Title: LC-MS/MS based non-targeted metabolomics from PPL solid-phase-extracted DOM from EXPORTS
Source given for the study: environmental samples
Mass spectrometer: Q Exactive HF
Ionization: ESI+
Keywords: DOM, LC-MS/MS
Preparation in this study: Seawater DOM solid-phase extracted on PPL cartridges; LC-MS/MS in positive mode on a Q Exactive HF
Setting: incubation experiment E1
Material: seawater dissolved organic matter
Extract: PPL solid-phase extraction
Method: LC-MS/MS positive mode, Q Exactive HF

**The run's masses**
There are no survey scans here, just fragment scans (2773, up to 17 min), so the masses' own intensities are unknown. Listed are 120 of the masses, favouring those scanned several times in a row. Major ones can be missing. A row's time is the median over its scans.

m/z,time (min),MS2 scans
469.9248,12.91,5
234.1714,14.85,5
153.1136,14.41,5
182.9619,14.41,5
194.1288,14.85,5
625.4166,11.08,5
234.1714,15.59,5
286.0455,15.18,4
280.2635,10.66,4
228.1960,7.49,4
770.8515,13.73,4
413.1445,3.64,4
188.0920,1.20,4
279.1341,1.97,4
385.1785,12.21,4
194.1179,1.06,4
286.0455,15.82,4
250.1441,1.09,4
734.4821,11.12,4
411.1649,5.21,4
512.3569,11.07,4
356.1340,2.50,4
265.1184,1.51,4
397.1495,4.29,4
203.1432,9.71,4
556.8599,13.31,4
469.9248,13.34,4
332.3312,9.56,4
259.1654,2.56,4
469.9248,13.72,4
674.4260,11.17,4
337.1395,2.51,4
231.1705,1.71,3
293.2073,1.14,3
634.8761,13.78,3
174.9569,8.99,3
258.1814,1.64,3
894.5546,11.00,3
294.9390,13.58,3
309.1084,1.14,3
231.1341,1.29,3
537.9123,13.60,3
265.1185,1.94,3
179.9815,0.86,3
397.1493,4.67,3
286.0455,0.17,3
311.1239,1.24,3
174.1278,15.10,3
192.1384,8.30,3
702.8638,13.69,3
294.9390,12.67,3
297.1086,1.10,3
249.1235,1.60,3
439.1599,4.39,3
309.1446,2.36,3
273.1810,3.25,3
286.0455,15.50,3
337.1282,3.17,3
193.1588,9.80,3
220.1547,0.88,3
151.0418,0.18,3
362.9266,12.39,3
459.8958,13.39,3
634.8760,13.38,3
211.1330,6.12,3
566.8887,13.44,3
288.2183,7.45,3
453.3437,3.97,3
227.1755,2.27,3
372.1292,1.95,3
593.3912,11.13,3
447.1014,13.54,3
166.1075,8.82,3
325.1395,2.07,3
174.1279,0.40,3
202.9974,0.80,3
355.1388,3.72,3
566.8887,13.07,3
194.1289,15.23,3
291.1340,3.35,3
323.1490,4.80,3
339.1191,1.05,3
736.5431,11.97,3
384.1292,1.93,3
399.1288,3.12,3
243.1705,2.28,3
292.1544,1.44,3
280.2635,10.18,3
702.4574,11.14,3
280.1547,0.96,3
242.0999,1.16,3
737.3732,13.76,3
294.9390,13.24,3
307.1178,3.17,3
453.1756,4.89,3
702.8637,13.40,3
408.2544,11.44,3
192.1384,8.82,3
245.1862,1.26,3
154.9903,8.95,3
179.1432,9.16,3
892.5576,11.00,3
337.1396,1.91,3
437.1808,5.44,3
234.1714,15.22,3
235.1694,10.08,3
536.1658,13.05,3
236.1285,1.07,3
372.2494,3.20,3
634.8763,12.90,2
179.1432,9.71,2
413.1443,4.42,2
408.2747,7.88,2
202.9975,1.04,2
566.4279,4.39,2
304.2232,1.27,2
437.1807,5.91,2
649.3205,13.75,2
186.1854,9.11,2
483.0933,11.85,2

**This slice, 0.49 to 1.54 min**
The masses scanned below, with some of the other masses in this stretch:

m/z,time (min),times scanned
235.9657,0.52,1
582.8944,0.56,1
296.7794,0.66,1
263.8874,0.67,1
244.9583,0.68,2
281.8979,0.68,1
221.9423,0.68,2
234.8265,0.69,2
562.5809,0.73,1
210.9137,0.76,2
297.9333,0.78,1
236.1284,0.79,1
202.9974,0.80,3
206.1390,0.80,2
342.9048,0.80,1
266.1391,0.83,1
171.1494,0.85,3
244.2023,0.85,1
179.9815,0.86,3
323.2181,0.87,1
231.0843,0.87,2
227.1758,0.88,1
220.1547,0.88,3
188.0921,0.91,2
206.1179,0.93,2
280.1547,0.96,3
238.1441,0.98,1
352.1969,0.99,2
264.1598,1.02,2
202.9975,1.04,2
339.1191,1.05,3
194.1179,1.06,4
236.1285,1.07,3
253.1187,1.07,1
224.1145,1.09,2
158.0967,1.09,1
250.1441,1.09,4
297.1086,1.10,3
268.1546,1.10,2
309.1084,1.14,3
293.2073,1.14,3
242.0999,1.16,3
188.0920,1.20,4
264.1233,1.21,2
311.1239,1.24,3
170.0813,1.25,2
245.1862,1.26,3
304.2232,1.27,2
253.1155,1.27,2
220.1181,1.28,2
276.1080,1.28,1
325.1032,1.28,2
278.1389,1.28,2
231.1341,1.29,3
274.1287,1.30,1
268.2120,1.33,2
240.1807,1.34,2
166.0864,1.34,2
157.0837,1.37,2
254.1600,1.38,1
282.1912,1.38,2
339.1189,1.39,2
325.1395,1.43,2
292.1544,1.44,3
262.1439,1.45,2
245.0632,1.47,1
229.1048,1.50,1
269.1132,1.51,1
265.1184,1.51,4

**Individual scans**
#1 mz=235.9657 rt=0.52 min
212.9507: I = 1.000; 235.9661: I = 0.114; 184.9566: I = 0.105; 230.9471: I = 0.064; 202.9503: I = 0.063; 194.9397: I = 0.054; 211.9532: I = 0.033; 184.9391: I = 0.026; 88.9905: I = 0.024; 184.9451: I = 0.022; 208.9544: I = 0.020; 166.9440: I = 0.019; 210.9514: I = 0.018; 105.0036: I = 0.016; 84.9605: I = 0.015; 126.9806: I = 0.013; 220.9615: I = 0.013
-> Reads as inorganic or metal-containing ion. (p = 0.80)

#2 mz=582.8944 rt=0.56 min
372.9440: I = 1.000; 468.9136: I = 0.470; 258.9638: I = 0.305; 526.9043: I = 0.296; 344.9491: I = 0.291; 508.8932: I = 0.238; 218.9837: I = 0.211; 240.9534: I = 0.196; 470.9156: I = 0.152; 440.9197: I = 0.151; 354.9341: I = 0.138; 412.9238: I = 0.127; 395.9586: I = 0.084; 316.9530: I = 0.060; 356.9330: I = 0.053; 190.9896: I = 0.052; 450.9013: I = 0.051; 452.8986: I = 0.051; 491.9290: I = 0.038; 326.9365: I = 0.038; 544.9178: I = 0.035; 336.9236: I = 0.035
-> Reads as inorganic or metal-containing ion. (p = 0.80)

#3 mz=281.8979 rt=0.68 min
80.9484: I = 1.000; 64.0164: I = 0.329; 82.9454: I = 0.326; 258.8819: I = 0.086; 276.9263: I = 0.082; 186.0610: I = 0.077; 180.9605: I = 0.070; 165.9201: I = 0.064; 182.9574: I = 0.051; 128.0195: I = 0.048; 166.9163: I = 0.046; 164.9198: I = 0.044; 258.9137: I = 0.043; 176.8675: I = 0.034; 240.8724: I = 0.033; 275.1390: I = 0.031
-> Reads as inorganic or metal-containing ion. (p = 0.80)

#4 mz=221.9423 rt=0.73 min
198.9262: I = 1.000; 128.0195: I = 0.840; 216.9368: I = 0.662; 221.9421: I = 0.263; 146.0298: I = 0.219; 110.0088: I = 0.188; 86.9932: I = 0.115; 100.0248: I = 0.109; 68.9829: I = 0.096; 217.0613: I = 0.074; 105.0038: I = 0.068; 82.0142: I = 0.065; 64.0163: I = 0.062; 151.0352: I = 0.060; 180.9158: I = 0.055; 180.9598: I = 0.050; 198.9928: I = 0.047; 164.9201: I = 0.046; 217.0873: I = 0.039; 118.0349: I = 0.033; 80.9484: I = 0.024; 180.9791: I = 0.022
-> Reads as metal adduct ion. (p = 0.58)

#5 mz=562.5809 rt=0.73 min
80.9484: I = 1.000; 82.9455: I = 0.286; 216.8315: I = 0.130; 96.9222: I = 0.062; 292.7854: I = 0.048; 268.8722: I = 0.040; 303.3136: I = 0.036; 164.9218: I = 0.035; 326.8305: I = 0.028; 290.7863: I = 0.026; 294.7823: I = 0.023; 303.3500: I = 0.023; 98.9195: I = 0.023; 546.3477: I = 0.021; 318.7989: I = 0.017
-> Reads as inorganic or metal-containing ion. (p = 0.80)

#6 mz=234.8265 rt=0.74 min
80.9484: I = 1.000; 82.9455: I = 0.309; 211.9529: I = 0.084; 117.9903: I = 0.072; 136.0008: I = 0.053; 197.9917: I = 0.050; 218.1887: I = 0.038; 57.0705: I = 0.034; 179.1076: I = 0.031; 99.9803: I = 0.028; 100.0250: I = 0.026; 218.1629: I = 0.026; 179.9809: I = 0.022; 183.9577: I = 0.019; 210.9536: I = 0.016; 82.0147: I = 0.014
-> Reads as inorganic or metal-containing ion. (p = 0.80)

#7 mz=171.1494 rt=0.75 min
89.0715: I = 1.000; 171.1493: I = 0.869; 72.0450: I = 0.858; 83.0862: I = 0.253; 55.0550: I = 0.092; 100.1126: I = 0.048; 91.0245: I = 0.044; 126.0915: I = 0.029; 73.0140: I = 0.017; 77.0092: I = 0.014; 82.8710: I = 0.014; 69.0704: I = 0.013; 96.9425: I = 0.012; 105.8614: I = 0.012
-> C9H19N2O+; most likely C9H18N2O as [M+H]+. No structure assigned. (p = 0.90).
Possible structures for C9H18N2O [M+H]+ (probability):
- 3-Cyclohexyl-1,1-dimethylurea, CN(C)C(=O)NC1CCCCC1, p=0.14
- other, p=0.86
Fragment ions:
- 55.0550 C4H7+
- 72.0450 C3H6NO+
- 83.0862 C6H11+
- 89.0715 C3H9N2O+
- 100.1126 C6H14N+
- 171.1493 precursor

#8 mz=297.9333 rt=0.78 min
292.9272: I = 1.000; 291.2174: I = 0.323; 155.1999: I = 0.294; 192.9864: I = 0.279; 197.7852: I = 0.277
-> Reads as inorganic or metal-containing ion. (p = 0.65)

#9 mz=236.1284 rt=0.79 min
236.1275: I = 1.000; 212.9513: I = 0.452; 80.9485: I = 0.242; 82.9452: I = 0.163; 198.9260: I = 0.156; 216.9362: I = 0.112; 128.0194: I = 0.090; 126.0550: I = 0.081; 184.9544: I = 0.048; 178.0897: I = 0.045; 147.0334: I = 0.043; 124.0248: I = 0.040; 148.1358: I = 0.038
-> Composition C13H18NO3+; not identified further. This scan alone may not settle the call.

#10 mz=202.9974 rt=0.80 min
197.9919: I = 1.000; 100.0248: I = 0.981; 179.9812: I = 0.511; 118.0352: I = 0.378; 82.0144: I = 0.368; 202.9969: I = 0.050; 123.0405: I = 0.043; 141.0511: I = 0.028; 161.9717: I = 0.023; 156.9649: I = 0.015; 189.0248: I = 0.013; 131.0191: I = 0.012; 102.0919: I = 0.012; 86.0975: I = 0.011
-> Reads as magnesium adduct ion (MgC4H7N2O4S+). (p = 0.50)

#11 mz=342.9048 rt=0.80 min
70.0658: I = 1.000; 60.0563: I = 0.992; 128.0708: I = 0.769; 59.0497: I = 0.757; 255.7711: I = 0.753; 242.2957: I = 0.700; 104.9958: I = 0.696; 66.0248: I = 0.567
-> Reads as inorganic or metal-containing ion. This scan alone may not settle the call. (p = 0.78)

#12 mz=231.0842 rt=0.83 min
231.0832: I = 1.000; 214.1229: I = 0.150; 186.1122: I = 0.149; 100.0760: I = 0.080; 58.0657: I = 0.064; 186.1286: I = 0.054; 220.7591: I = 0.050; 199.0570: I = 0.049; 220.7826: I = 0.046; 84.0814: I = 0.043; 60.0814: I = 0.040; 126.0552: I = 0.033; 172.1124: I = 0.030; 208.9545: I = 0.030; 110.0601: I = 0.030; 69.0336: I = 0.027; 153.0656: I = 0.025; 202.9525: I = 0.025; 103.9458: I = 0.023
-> By mass alone: 126.0552 C6H8NO2+, 110.0601 C6H8NO+, 100.0760 C5H10NO+, 84.0814 C5H10N+, 69.0336 C4H5O+, 60.0814 C3H10N+, 58.0657 C3H8N+. Often a marker: 84.0814 (lysine or pipecolate immonium); isomers are possible.

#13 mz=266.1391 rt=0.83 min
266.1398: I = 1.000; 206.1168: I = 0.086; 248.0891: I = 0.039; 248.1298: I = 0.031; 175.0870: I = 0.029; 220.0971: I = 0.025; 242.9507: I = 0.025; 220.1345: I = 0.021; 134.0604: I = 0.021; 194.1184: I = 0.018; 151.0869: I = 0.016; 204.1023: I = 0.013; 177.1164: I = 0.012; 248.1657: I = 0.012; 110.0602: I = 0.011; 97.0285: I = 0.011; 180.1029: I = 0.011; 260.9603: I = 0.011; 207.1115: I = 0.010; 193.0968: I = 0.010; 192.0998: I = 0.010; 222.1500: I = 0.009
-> Composition C14H20NO4+; not identified further. This scan alone may not settle the call.

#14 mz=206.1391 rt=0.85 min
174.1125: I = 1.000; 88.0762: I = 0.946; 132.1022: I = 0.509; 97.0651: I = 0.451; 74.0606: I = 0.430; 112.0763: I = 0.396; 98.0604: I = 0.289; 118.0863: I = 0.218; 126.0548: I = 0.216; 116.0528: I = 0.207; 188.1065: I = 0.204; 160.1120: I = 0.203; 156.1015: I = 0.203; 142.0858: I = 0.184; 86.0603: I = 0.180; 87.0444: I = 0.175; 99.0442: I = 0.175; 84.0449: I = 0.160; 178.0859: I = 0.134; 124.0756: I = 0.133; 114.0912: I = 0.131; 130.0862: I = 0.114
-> C9H20NO4+; most likely C9H19NO4 as [M+H]+. No structure assigned. (p = 0.85).
Fragment ions:
- 74.0606 C3H8NO+
- 84.0449 C4H6NO+
- 86.0603 C4H8NO+
- 87.0444 C4H7O2+
- 88.0762 C4H10NO+
- 97.0651 C6H9O+
- 98.0604 C5H8NO+
- 99.0442 C5H7O2+
- 112.0763 C6H10NO+
- 114.0912 C6H12NO+
- 118.0863 C5H12NO2+
- 124.0756 C7H10NO+
- 126.0548 C6H8NO2+
- 130.0862 C6H12NO2+
- 132.1022 C6H14NO2+
- 142.0858 C7H12NO2+
- 156.1015 C8H14NO2+
- 174.1125 C8H16NO3+

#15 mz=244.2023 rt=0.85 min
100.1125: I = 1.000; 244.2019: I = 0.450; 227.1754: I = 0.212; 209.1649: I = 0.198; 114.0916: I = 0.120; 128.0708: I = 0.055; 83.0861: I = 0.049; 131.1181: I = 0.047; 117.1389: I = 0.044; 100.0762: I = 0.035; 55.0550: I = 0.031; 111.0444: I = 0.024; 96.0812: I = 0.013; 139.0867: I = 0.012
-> [M+H]+ of C12H25N3O2; best candidate, uncertain: N'-(6-aminohexyl)hexanediamide, NCCCCCCNC(=O)CCCCC(N)=O. (p = 0.52).
Possible structures for C12H25N3O2 [M+H]+ (probability):
- N'-(6-aminohexyl)hexanediamide, NCCCCCCNC(=O)CCCCC(N)=O, p=0.52
- other, p=0.48
Fragment ions:
- 83.0861 C6H11+
- 100.1125 C6H14N+
- 114.0916 C6H12NO+
- 117.1389 C6H17N2+
- 128.0708 C6H10NO2+
- 131.1181 C6H15N2O+
- 209.1649 C12H21N2O+
- 227.1754 C12H23N2O2+
- 244.2019 precursor

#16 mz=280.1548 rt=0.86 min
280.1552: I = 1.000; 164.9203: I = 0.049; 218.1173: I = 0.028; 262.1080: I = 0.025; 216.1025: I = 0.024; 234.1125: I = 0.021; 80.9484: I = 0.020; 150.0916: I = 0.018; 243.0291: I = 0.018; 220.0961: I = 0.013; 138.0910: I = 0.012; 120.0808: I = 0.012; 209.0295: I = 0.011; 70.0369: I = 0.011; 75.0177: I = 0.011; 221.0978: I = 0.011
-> Composition C15H22NO4+; not identified further. This scan alone may not settle the call.

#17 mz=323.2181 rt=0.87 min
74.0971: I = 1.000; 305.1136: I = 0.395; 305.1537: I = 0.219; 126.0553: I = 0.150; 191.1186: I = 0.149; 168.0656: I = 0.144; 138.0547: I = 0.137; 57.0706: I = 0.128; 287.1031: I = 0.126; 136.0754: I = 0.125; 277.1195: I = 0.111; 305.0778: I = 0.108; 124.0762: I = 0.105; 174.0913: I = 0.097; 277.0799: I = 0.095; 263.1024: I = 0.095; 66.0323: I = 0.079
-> By mass alone: 74.0971 C4H12N+.

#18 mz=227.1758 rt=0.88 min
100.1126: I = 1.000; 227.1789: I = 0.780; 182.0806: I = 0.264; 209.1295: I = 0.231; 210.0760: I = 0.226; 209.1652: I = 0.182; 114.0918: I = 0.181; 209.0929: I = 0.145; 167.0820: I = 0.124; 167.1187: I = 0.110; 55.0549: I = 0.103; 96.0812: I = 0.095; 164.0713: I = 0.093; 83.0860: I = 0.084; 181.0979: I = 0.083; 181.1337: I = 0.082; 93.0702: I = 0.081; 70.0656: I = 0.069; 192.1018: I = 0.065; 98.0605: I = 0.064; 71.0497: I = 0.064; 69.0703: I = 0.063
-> Comes out with scan 15, and the two masses fit one molecule, C12H25N3O2, as [M+H]+ there and [M+H-NH3]+ here. The ion is then C12H23N2O2+.
Fragment ions:
- 55.0549 C4H7+
- 69.0703 C5H9+
- 70.0656 C4H8N+
- 71.0497 C4H7O+
- 83.0860 C6H11+
- 93.0702 C7H9+
- 96.0812 C6H10N+
- 98.0605 C5H8NO+
- 100.1126 C6H14N+
- 114.0918 C6H12NO+
- 167.1187 C9H15N2O+
- 181.1337 C10H17N2O+
- 209.1652 C12H21N2O+

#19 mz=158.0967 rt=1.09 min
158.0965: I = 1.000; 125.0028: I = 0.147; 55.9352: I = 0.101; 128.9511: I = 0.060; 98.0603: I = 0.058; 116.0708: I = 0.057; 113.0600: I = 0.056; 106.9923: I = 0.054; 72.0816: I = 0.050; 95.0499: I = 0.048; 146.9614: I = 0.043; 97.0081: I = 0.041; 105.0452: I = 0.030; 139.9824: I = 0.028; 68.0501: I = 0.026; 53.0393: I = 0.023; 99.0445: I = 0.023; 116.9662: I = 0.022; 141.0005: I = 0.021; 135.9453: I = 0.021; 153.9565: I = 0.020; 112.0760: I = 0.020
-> Unknown.

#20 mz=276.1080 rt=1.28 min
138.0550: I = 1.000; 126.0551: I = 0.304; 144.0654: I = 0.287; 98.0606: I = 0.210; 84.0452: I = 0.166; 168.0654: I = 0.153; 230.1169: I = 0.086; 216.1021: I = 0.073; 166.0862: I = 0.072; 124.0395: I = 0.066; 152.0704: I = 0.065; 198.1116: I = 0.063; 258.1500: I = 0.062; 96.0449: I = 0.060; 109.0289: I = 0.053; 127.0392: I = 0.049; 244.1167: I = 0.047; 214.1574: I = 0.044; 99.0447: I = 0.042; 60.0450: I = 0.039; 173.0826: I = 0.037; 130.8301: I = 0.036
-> [M+H-H2O]+ of C11H19NO8, probably N-Acetylmuramic Acid, CC(=O)NC1C(O)OC(CO)C(O)C1OC(C)C(=O)O. (p = 0.74). Likely class: Organooxygen compounds.
Possible structures (probability):
- N-Acetylmuramic Acid, CC(=O)NC1C(O)OC(CO)C(O)C1OC(C)C(=O)O as [M+H-H2O]+, p=0.74
- CC(O)=NC1C2OCC(O2)C(O)C1OC(C)C(=O)O as [M+H]+, p=0.13
- other, p=0.13
Fragment ions:
- 84.0452 C4H6NO+
- 96.0449 C5H6NO+
- 98.0606 C5H8NO+
- 99.0447 C5H7O2+
- 109.0289 C6H5O2+
- 124.0395 C6H6NO2+
- 126.0551 C6H8NO2+
- 127.0392 C6H7O3+
- 138.0550 C7H8NO2+
- 144.0654 C6H10NO3+
- 152.0704 C8H10NO2+
- 166.0862 C9H12NO2+
- 168.0654 C8H10NO3+

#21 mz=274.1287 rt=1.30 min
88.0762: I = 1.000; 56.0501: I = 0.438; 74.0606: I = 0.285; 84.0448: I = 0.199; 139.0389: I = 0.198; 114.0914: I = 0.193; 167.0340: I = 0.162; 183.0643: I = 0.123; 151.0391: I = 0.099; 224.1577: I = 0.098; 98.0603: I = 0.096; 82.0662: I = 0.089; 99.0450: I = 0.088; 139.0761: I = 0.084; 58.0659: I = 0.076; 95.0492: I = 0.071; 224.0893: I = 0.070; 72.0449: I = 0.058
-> Ion formula probably C12H20NO6+. (p = 0.53).
Fragment ions:
- 56.0501 C3H6N+
- 58.0659 C3H8N+
- 72.0449 C3H6NO+
- 74.0606 C3H8NO+
- 82.0662 C5H8N+
- 84.0448 C4H6NO+
- 88.0762 C4H10NO+
- 95.0492 C6H7O+
- 98.0603 C5H8NO+
- 99.0450 C5H7O2+
- 114.0914 C6H12NO+
- 139.0389 C7H7O3+
- 139.0761 C8H11O2+

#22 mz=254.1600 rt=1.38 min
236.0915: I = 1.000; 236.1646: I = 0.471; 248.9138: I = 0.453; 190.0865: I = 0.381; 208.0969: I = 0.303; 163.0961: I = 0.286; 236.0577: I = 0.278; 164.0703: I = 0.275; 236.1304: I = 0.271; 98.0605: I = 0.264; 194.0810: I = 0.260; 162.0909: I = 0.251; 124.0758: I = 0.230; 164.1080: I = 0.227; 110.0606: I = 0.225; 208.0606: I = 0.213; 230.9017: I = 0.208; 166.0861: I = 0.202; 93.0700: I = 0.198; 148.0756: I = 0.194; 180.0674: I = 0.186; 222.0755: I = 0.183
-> Ion formula probably C10H24NO6+. This spectrum alone may not be enough to confirm it.

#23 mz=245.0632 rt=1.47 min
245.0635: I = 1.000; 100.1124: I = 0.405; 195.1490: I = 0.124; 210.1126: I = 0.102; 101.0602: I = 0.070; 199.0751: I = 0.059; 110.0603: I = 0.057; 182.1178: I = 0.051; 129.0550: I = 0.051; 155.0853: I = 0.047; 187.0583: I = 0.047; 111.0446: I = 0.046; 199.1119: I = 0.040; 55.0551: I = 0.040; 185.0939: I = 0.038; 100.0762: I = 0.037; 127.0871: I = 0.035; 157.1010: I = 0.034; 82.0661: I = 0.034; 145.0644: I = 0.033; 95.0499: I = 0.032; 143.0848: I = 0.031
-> By mass alone: 129.0550 C6H9O3+, 110.0603 C6H8NO+, 101.0602 C5H9O2+, 95.0499 C6H7O+.

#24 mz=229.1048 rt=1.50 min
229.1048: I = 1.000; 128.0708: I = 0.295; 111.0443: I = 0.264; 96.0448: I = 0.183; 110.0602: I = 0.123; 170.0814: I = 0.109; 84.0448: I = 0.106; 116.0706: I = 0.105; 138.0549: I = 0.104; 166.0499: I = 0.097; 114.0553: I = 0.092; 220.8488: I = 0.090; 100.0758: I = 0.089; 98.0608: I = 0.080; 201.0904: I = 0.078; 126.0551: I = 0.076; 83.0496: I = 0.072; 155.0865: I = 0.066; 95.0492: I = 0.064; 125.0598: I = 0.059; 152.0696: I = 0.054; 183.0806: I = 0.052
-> By mass alone: 170.0814 C8H12NO3+, 155.0865 C12H11+, 110.0602 C6H8NO+, 100.0758 C5H10NO+, 98.0608 C5H8NO+, 96.0448 C5H6NO+, 84.0448 C4H6NO+. Often a marker: 84.0448 (glutamate or glutamine fragment); isomers are possible.

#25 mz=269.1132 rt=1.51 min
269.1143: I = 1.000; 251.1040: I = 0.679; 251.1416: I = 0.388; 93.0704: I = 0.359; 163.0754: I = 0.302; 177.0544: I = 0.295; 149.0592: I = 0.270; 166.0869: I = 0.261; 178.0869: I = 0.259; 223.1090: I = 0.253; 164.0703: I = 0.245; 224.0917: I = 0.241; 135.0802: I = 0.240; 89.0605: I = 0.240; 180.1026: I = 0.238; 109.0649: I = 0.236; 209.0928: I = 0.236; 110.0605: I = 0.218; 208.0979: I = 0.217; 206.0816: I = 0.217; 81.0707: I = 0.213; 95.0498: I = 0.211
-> C12H17N2O5+; most likely C12H16N2O5 as [M+H]+. No structure assigned. (p = 0.71).
Possible structures for C12H16N2O5 [M+H]+ (probability):
- C=CCC1(CCCCC(=O)O)C(=O)NC(=O)NC1=O, p=0.26
- C=CCC1(C(C)CCC(=O)O)C(=O)NC(=O)NC1=O, p=0.11
- other, p=0.63
Fragment ions:
- 81.0707 C6H9+
- 89.0605 C4H9O2+
- 93.0704 C7H9+
- 95.0498 C6H7O+
- 109.0649 C7H9O+
- 110.0605 C6H8NO+
- 135.0802 C9H11O+
- 149.0592 C9H9O2+
- 163.0754 C10H11O2+
- 164.0703 C9H10NO2+
- 166.0869 C9H12NO2+
- 177.0544 C10H9O3+
- 178.0869 C10H12NO2+
- 180.1026 C10H14NO2+
- 206.0816 C11H12NO3+
- 208.0979 C11H14NO3+
- 209.0928 C10H13N2O3+
- 223.1090 C11H15N2O3+
- 224.0917 C11H14NO4+
- 251.1040 C12H15N2O4+
- 269.1143 precursor

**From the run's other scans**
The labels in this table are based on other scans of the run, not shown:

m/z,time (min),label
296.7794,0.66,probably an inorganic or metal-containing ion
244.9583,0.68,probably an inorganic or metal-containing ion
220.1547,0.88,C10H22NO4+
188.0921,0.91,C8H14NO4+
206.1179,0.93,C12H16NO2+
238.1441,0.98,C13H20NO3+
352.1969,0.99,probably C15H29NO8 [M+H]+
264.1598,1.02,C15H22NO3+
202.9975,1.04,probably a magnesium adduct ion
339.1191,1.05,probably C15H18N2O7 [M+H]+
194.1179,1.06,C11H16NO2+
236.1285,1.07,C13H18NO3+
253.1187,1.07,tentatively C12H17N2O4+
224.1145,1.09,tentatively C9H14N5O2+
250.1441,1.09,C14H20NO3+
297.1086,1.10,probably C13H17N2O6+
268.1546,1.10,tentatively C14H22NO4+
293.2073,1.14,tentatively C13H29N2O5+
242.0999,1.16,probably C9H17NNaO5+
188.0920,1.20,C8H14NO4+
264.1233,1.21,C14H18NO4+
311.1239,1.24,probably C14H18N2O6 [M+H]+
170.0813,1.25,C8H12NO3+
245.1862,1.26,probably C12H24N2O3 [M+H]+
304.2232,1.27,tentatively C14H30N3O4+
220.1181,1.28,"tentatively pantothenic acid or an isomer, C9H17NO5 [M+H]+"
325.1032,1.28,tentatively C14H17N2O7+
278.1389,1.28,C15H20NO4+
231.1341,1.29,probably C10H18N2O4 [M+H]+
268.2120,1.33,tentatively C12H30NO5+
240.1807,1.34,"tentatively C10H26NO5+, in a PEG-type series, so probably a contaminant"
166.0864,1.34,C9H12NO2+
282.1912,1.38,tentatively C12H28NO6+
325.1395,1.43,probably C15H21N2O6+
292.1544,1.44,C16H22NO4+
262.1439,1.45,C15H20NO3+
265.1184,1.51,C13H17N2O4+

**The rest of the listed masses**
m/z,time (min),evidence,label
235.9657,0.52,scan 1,probably an inorganic or metal-containing ion
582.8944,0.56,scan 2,probably an inorganic or metal-containing ion
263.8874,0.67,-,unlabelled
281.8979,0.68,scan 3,probably an inorganic or metal-containing ion
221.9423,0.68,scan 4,probably a metal adduct ion
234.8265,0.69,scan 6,probably an inorganic or metal-containing ion
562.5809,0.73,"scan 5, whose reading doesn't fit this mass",unlabelled
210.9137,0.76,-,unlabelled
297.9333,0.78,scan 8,probably an inorganic or metal-containing ion
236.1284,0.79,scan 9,probably C13H18NO3+
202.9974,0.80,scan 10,probably a magnesium adduct ion
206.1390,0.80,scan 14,probably C9H19NO4 [M+H]+
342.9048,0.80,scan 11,probably an inorganic or metal-containing ion
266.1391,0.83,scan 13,probably C14H20NO4+
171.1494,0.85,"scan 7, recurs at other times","probably C9H18N2O [M+H]+ (perhaps background, or a peak's tail)"
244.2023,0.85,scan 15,"tentatively N'-(6-aminohexyl)hexanediamide, C12H25N3O2 [M+H]+, usually a lab contaminant"
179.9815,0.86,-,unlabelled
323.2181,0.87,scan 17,unlabelled
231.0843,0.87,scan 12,unlabelled
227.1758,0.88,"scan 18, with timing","probably [M+H-NH3]+ of the molecule that gives 244.2023 (tentatively N'-(6-aminohexyl)hexanediamide), usually a lab contaminant"
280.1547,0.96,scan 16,probably C15H22NO4+
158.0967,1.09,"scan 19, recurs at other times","unlabelled (perhaps background, or a peak's tail)"
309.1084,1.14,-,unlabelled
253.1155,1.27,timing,probably [M+Na]+ of the molecule that gives 231.1341 (C10H18N2O4)
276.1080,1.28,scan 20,"likely N-Acetylmuramic Acid, C11H19NO8 [M+H-H2O]+"
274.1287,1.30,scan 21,tentatively C12H20NO6+
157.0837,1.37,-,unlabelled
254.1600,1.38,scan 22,tentatively C10H24NO6+
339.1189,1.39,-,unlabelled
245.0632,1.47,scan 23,unlabelled
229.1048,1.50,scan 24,unlabelled
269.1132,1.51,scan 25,probably C12H16N2O5 [M+H]+

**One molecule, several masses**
- At 0.85 min, 2 masses probably come from one molecule, tentatively N'-(6-aminohexyl)hexanediamide (C12H25N3O2), usually a lab contaminant: 244.2023 [M+H]+ and 227.1758 [M+H-NH3]+.
- At 1.29 min, 2 masses probably come from one molecule, C10H18N2O4: 231.1341 [M+H]+ and 253.1155 [M+Na]+.